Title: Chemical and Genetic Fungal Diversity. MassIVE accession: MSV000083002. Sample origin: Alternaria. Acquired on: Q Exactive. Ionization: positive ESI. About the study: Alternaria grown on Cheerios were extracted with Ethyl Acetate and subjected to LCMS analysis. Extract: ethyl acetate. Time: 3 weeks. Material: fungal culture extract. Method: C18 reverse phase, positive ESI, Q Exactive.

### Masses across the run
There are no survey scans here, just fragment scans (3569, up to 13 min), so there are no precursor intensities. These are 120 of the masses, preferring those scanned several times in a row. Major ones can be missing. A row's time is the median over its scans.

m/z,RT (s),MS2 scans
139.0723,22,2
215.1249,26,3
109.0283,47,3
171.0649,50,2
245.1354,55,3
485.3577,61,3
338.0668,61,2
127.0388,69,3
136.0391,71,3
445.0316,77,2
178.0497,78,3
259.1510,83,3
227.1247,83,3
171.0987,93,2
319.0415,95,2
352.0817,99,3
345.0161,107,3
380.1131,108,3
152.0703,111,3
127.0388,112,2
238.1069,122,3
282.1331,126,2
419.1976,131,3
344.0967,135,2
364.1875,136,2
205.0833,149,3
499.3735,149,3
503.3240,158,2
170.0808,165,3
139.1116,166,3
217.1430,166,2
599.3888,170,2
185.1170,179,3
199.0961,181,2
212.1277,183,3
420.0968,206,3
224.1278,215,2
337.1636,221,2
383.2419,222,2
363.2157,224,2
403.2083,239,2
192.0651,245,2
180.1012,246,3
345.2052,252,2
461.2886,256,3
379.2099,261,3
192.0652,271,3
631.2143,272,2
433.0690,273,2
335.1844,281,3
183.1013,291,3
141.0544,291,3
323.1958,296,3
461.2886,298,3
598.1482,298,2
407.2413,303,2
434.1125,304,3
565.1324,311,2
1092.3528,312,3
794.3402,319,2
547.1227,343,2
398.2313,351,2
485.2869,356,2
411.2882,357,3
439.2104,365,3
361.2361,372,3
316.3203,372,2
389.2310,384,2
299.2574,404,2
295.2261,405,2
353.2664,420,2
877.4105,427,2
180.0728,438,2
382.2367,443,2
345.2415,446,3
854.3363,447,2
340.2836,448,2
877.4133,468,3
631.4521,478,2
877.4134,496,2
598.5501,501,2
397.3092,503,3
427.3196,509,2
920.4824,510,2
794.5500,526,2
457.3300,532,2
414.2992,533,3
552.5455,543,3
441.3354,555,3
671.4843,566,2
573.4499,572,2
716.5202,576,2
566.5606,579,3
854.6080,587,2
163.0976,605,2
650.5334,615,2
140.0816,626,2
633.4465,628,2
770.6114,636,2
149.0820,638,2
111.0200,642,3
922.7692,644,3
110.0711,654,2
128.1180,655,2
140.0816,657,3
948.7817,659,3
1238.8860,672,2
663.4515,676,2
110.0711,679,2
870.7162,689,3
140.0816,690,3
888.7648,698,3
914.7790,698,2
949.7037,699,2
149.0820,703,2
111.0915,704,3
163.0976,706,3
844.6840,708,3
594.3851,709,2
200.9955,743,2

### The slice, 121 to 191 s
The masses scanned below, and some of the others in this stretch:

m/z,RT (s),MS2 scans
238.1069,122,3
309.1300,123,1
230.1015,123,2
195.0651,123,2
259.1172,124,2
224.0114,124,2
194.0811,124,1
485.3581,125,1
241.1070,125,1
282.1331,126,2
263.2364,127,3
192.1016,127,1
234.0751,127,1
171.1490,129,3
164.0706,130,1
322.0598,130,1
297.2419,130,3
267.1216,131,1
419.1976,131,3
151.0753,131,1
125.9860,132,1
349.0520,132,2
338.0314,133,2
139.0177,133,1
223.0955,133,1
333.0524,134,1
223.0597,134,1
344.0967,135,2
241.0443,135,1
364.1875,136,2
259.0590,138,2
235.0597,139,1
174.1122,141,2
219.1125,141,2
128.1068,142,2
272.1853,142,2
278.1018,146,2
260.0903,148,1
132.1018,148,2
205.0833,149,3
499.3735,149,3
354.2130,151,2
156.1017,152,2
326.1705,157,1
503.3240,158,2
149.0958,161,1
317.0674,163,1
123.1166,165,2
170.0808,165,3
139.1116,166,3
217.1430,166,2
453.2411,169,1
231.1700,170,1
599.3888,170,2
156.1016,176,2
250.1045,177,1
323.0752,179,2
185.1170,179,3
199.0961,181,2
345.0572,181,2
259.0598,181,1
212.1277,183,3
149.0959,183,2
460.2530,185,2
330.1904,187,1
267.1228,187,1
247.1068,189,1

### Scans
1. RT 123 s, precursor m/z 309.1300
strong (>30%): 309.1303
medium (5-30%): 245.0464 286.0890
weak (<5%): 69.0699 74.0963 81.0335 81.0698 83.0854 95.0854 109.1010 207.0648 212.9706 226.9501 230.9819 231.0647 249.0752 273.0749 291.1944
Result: The ion is C14H22NaO6+. A better scan would help confirm this.

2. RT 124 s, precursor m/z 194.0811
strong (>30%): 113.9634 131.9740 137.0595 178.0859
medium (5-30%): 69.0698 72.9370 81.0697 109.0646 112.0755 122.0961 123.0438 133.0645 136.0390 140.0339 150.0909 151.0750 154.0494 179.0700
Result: The ion is C10H12NO3+. A better scan would help confirm this.
Peak assignments:
- 154.0494: C7H8NO3+ (loss of C3H4)
- 151.0750: C9H11O2+ (loss of HNCO)
- 150.0909: C9H12NO+ (loss of CO2)
- 140.0339: C6H6NO3+ (loss of C4H6)
- 137.0595: C8H9O2+ (loss of C2H3NO)
- 136.0390: C7H6NO2+ (loss of C3H6O)
- 133.0645: C9H9O+ (loss of CH3NO2)
- 123.0438: C7H7O2+ (loss of C3H5NO)
- 122.0961: C8H12N+ (loss of C2O3)
- 112.0755: C6H10NO+ (loss of C4H2O2)
- 109.0646: C7H9O+ (loss of C3H3NO2)
- 81.0697: C6H9+
- 69.0698: C5H9+

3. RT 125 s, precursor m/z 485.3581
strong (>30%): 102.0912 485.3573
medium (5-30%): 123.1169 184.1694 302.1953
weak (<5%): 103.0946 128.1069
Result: Likely CC1(C)CC(OC(=O)CCC(=O)OC2CC(C)(C)N(CCO)C(C)(C)C2)CC(C)(C)N1CCO (C26H48N2O6, [M+H]+). Class: Piperidines.
Structure candidates for C26H48N2O6 [M+H]+, most likely first:
- CC1(C)CC(OC(=O)CCC(=O)OC2CC(C)(C)N(CCO)C(C)(C)C2)CC(C)(C)N1CCO (0.72)
- CCON1C(C)(C)CC(OC(=O)CCC(=O)OC2CC(C)(C)N(OCC)C(C)(C)C2)CC1(C)C (0.04)
- other (0.24)
Peak assignments:
- 485.3573: C26H49N2O6+ (precursor)
- 302.1953: C15H28NO5+
- 184.1694: C11H22NO+
- 128.1069: C7H14NO+
- 123.1169: C9H15+
- 102.0912: C5H12NO+

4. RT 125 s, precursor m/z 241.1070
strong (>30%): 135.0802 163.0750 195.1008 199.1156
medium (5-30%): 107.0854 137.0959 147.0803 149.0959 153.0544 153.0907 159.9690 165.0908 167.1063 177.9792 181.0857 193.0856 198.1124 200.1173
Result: C12H17O5+; most likely C12H16O5 as [M+H]+. No structure assigned.
Peak assignments:
- 195.1008: C11H15O3+ (loss of CH2O2)
- 193.0856: C11H13O3+ (loss of CH4O2)
- 181.0857: C10H13O3+ (loss of C2H4O2)
- 167.1063: C10H15O2+ (loss of C2H2O3)
- 165.0908: C10H13O2+ (loss of C2H4O3)
- 163.0750: C10H11O2+ (loss of C2H6O3)
- 153.0907: C9H13O2+ (loss of C3H4O3)
- 153.0544: C8H9O3+ (loss of C4H8O2)
- 149.0959: C10H13O+ (loss of C2H4O4)
- 147.0803: C10H11O+ (loss of C2H6O4)
- 137.0959: C9H13O+
- 135.0802: C9H11O+
- 107.0854: C8H11+

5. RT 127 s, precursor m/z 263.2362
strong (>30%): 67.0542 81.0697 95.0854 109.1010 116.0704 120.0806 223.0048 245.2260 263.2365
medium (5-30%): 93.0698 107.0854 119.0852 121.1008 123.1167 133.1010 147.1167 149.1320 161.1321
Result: Mass differences fit H2O to 245.2260. By mass alone: 161.1321 C12H17+, 149.1320 C11H17+, 147.1167 C11H15+, 133.1010 C10H13+, 123.1167 C9H15+, 121.1008 C9H13+, 119.0852 C9H11+, 109.1010 C8H13+, 107.0854 C8H11+, 95.0854 C7H11+, 93.0698 C7H9+, 81.0697 C6H9+, 67.0542 C5H7+. No confident formula. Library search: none.

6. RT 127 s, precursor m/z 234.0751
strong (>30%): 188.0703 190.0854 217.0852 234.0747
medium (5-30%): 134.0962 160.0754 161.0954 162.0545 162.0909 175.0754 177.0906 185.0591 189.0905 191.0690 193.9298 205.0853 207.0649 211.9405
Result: Tentative composition C12H12NO4+. A better scan would help confirm this.
Peak assignments:
- 234.0747: C12H12NO4+ (precursor)
- 207.0649: C11H11O4+ (loss of HCN)
- 191.0690: C11H11O3+ (loss of HNCO)
- 190.0854: C11H12NO2+ (loss of CO2)
- 188.0703: C11H10NO2+ (loss of CH2O2)
- 175.0754: C11H11O2+ (loss of CHNO2)
- 162.0909: C10H12NO+ (loss of C2O3)
- 162.0545: C9H8NO2+ (loss of C3H4O2)
- 160.0754: C10H10NO+ (loss of C2H2O3)
- 134.0962: C9H12N+ (loss of C3O4)

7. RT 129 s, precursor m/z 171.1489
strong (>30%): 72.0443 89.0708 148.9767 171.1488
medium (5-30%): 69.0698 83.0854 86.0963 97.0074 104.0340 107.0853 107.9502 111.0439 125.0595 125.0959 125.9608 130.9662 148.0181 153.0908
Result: Tentative composition C9H19N2O+.

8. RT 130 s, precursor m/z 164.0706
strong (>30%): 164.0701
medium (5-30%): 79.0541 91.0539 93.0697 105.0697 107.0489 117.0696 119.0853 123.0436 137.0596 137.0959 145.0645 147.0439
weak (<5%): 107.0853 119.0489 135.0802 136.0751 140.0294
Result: Tentative composition C9H10NO2+.
Peak assignments:
- 164.0701: C9H10NO2+ (precursor)
- 147.0439: C9H7O2+ (loss of NH3)
- 137.0596: C8H9O2+ (loss of HCN)
- 136.0751: C8H10NO+ (loss of CO)
- 123.0436: C7H7O2+ (loss of C2H3N)
- 119.0489: C8H7O+ (loss of CH3NO)
- 107.0489: C7H7O+ (loss of C2H3NO)
- 105.0697: C8H9+ (loss of CHNO2)
- 93.0697: C7H9+ (loss of C2HNO2)
- 91.0539: C7H7+ (loss of C2H3NO2)
- 79.0541: C6H7+ (loss of C3H3NO2)

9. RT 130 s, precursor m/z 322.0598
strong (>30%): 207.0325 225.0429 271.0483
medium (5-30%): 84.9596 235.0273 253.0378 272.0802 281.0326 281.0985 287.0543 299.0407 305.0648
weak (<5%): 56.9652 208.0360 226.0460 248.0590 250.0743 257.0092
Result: Reads as siloxane background ion.

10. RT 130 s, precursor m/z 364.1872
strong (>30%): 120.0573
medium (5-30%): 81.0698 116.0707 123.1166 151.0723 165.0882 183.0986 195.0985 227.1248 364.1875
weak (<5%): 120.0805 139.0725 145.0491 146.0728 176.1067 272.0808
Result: C17H31ClNO5+; most likely C17H30ClNO5 as [M+H]+. No structure assigned.
Structure candidates for C17H30ClNO5 [M+H]+, most likely first:
- CC1(C)CC(OC(=O)CCC(=O)OCCO)CC(C)(C)N1CCCl (in silico) (0.18)
- other (0.82)
Peak assignments:
- 364.1875: C17H31ClNO5+ (precursor)
- 145.0491: C6H9O4+
- 123.1166: C9H15+
- 120.0573: C5H11ClN+
- 116.0707: C5H10NO2+
- 81.0698: C6H9+

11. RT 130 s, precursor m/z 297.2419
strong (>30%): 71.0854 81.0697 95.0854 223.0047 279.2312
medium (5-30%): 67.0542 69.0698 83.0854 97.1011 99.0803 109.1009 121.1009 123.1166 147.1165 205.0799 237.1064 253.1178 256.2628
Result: The ion is C18H33O3+.
Peak assignments:
- 279.2312: C18H31O2+ (loss of H2O)
- 147.1165: C11H15+
- 123.1166: C9H15+
- 121.1009: C9H13+
- 109.1009: C8H13+
- 99.0803: C6H11O+
- 97.1011: C7H13+
- 95.0854: C7H11+
- 83.0854: C6H11+
- 81.0697: C6H9+
- 71.0854: C5H11+
- 69.0698: C5H9+
- 67.0542: C5H7+

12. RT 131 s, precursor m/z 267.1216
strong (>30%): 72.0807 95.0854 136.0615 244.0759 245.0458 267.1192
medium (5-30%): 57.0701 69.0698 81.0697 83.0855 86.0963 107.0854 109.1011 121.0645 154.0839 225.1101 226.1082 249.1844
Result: Mass differences fit C2H2O to 225.1101, C6H10O4 to 121.0645. By mass alone: 136.0615 C5H6N5+, 121.0645 C8H9O+, 109.1011 C8H13+, 107.0854 C8H11+, 95.0854 C7H11+, 86.0963 C5H12N+, 83.0855 C6H11+, 81.0697 C6H9+, 72.0807 C4H10N+, 69.0698 C5H9+, 57.0701 C4H9+. No confident formula. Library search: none.

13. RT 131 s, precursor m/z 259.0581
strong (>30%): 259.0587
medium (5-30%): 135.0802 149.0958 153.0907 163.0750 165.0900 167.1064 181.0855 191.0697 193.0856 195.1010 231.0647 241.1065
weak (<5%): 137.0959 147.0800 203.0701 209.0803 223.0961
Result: Tentative composition C12H12NaO5+. This ion alone may not settle the call.

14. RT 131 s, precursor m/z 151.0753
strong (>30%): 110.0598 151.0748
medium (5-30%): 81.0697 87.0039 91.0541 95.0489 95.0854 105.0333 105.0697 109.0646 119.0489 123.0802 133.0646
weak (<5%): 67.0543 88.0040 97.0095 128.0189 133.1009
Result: The ion is C9H11O2+.

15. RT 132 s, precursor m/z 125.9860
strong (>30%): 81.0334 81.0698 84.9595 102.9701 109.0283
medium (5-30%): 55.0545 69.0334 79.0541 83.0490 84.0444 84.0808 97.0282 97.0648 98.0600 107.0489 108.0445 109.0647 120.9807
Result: No confident formula. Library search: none.

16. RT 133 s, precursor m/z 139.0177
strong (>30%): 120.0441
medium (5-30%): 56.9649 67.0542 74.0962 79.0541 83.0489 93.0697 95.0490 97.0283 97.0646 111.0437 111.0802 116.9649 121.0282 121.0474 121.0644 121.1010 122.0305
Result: No confident formula. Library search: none.

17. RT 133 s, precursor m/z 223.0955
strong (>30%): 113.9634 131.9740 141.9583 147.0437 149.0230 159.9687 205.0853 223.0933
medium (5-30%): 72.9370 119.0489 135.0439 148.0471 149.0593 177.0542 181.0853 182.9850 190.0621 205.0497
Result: C12H15O4+; most likely C12H14O4 as [M+H]+. No structure assigned.

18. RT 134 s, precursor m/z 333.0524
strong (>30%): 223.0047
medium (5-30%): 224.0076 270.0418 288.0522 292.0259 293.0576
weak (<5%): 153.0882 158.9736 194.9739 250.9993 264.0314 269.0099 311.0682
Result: Probably not a sample metabolite as such: iron adduct ion, FeC14H17N2O4+.

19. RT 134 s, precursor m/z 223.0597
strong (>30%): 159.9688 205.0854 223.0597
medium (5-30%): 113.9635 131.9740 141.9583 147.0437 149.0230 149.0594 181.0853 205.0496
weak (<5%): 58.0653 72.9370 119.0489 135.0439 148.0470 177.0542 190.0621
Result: Tentative composition C11H11O5+.

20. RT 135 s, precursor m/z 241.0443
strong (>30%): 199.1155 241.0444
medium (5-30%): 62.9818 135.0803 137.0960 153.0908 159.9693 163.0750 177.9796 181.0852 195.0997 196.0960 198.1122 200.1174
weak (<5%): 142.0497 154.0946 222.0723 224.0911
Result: By mass alone: 142.0497 C6H8NO3+. No confident formula. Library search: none.

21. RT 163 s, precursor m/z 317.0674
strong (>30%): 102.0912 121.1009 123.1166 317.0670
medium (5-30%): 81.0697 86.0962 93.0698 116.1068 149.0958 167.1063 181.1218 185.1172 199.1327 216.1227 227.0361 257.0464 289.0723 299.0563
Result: Mass differences fit H2O to 299.0563, CO to 289.0723, C2H4O2 to 257.0464. By mass alone: 149.0958 C10H13O+, 123.1166 C9H15+, 121.1009 C9H13+, 116.1068 C6H14NO+, 102.0912 C5H12NO+, 93.0698 C7H9+, 86.0962 C5H12N+, 81.0697 C6H9+. No confident formula. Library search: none.

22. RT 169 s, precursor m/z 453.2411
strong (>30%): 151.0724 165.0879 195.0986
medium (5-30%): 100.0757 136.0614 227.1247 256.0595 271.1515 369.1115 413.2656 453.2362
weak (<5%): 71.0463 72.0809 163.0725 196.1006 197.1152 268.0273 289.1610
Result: By mass alone: 136.0614 C5H6N5+, 100.0757 C5H10NO+. No confident formula. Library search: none.

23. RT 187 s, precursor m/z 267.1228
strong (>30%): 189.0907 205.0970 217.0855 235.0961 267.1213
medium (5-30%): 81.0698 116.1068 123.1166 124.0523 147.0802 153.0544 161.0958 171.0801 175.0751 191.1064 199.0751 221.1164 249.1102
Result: C14H19O5+; most likely C14H18O5 as [M+H]+. No structure assigned.
Peak assignments:
- 267.1213: C14H19O5+ (precursor)
- 235.0961: C13H15O4+ (loss of CH4O)
- 221.1164: C13H17O3+ (loss of CH2O2)
- 217.0855: C13H13O3+
- 199.0751: C13H11O2+
- 191.1064: C12H15O2+ (loss of C2H4O3)
- 189.0907: C12H13O2+ (loss of C2H6O3)
- 175.0751: C11H11O2+ (loss of C3H8O3)
- 171.0801: C12H11O+
- 161.0958: C11H13O+
- 153.0544: C8H9O3+
- 147.0802: C10H11O+
- 123.1166: C9H15+
- 81.0698: C6H9+

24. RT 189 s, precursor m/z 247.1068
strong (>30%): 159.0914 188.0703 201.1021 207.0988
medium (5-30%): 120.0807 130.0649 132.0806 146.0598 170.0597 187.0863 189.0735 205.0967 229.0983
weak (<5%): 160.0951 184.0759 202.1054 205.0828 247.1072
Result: Likely N-Acetyltryptophan, CC(=O)NC(Cc1c[nH]c2ccccc12)C(=O)O (C13H14N2O3, [M+H]+).
Structure candidates for C13H14N2O3 [M+H]+, most likely first:
- N-Acetyltryptophan, CC(=O)NC(Cc1c[nH]c2ccccc12)C(=O)O (0.86)
- other (0.14)
Peak assignments:
- 247.1072: C13H15N2O3+ (precursor)
- 205.0967: C11H13N2O2+ (loss of C2H2O)
- 201.1021: C12H13N2O+ (loss of CH2O2)
- 188.0703: C11H10NO2+ (loss of C2H5NO)
- 187.0863: C11H11N2O+ (loss of C2H4O2)
- 170.0597: C11H8NO+ (loss of C2H7NO2)
- 159.0914: C10H11N2+ tryptophan immonium
- 146.0598: C9H8NO+
- 132.0806: C9H10N+
- 130.0649: C9H8N+ indolylmethyl (quinolinium)
- 120.0807: C8H10N+

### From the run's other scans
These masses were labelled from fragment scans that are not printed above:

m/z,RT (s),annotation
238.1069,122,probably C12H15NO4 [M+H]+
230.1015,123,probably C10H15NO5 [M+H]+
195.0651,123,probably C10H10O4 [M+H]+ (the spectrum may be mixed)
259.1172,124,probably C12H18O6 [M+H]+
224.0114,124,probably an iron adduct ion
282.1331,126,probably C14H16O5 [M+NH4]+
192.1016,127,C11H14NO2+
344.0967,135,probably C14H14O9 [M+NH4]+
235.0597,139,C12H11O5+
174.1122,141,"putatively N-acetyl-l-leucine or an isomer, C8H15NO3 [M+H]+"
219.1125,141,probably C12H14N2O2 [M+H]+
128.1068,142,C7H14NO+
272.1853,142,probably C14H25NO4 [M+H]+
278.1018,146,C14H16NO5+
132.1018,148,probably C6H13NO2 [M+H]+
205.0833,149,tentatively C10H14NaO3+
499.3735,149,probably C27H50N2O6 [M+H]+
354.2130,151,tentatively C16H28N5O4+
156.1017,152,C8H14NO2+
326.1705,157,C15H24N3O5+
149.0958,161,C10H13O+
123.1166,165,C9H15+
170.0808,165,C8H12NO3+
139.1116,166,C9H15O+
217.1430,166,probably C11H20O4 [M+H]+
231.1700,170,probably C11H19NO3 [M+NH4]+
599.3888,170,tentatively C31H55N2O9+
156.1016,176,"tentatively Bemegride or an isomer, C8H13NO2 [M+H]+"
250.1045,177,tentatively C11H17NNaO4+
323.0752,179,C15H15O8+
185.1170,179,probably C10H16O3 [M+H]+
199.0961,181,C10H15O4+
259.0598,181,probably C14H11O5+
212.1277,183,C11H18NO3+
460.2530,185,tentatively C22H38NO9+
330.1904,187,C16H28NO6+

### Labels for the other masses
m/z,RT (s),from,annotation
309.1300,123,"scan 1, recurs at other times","probably C14H22NaO6+ (perhaps background, or a peak's tail)"
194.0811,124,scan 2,probably C10H12NO3+
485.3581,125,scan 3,"likely CC1(C)CC(OC(=O)CCC(=O)OC2CC(C)(C)N(CCO)C(C)(C)C2)CC(C)(C)N1CCO, C26H48N2O6 [M+H]+, usually a lab contaminant"
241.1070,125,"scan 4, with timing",probably [M+H-H2O]+ of the molecule that gives 259.1172 (C12H18O6)
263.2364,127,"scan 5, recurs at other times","unassigned (perhaps background, or a peak's tail)"
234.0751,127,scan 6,tentatively C12H12NO4+
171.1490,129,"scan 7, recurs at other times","tentatively C9H19N2O+ (perhaps background, or a peak's tail)"
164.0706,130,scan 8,tentatively C9H10NO2+
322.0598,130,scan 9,probably a siloxane background ion
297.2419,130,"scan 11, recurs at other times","C18H33O3+ (perhaps background, or a peak's tail)"
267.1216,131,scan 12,unassigned
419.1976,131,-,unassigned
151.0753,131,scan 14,probably C9H11O2+
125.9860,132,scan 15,unassigned
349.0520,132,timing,probably [M+Na]+ of the molecule that gives 344.0967 (C14H14O9)
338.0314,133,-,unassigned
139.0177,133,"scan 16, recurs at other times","unassigned (perhaps background, or a peak's tail)"
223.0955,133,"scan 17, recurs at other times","probably C12H14O4 [M+H]+ (perhaps background, or a peak's tail)"
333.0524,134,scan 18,probably an iron adduct ion
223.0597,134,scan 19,tentatively C11H11O5+
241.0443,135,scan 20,unassigned
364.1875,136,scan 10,probably C17H30ClNO5 [M+H]+
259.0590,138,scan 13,tentatively C12H12NaO5+
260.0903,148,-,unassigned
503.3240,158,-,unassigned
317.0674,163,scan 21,unassigned
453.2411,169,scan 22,unassigned
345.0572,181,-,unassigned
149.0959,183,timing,probably [M+H-2H2O]+ of the molecule that gives 185.1170 (C10H16O3)
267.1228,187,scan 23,probably C14H18O5 [M+H]+
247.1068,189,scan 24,"likely N-Acetyltryptophan, C13H14N2O3 [M+H]+"

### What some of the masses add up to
- At 124 s, 2 masses probably come from one molecule, C12H18O6: 259.1172 [M+H]+ and 241.1070 [M+H-H2O]+.
- At 135 s, 2 masses probably come from one molecule, C14H14O9: 344.0967 [M+NH4]+ and 349.0520 [M+Na]+.
- At 179 s, 2 masses probably come from one molecule, C10H16O3: 185.1170 [M+H]+ and 149.0959 [M+H-2H2O]+.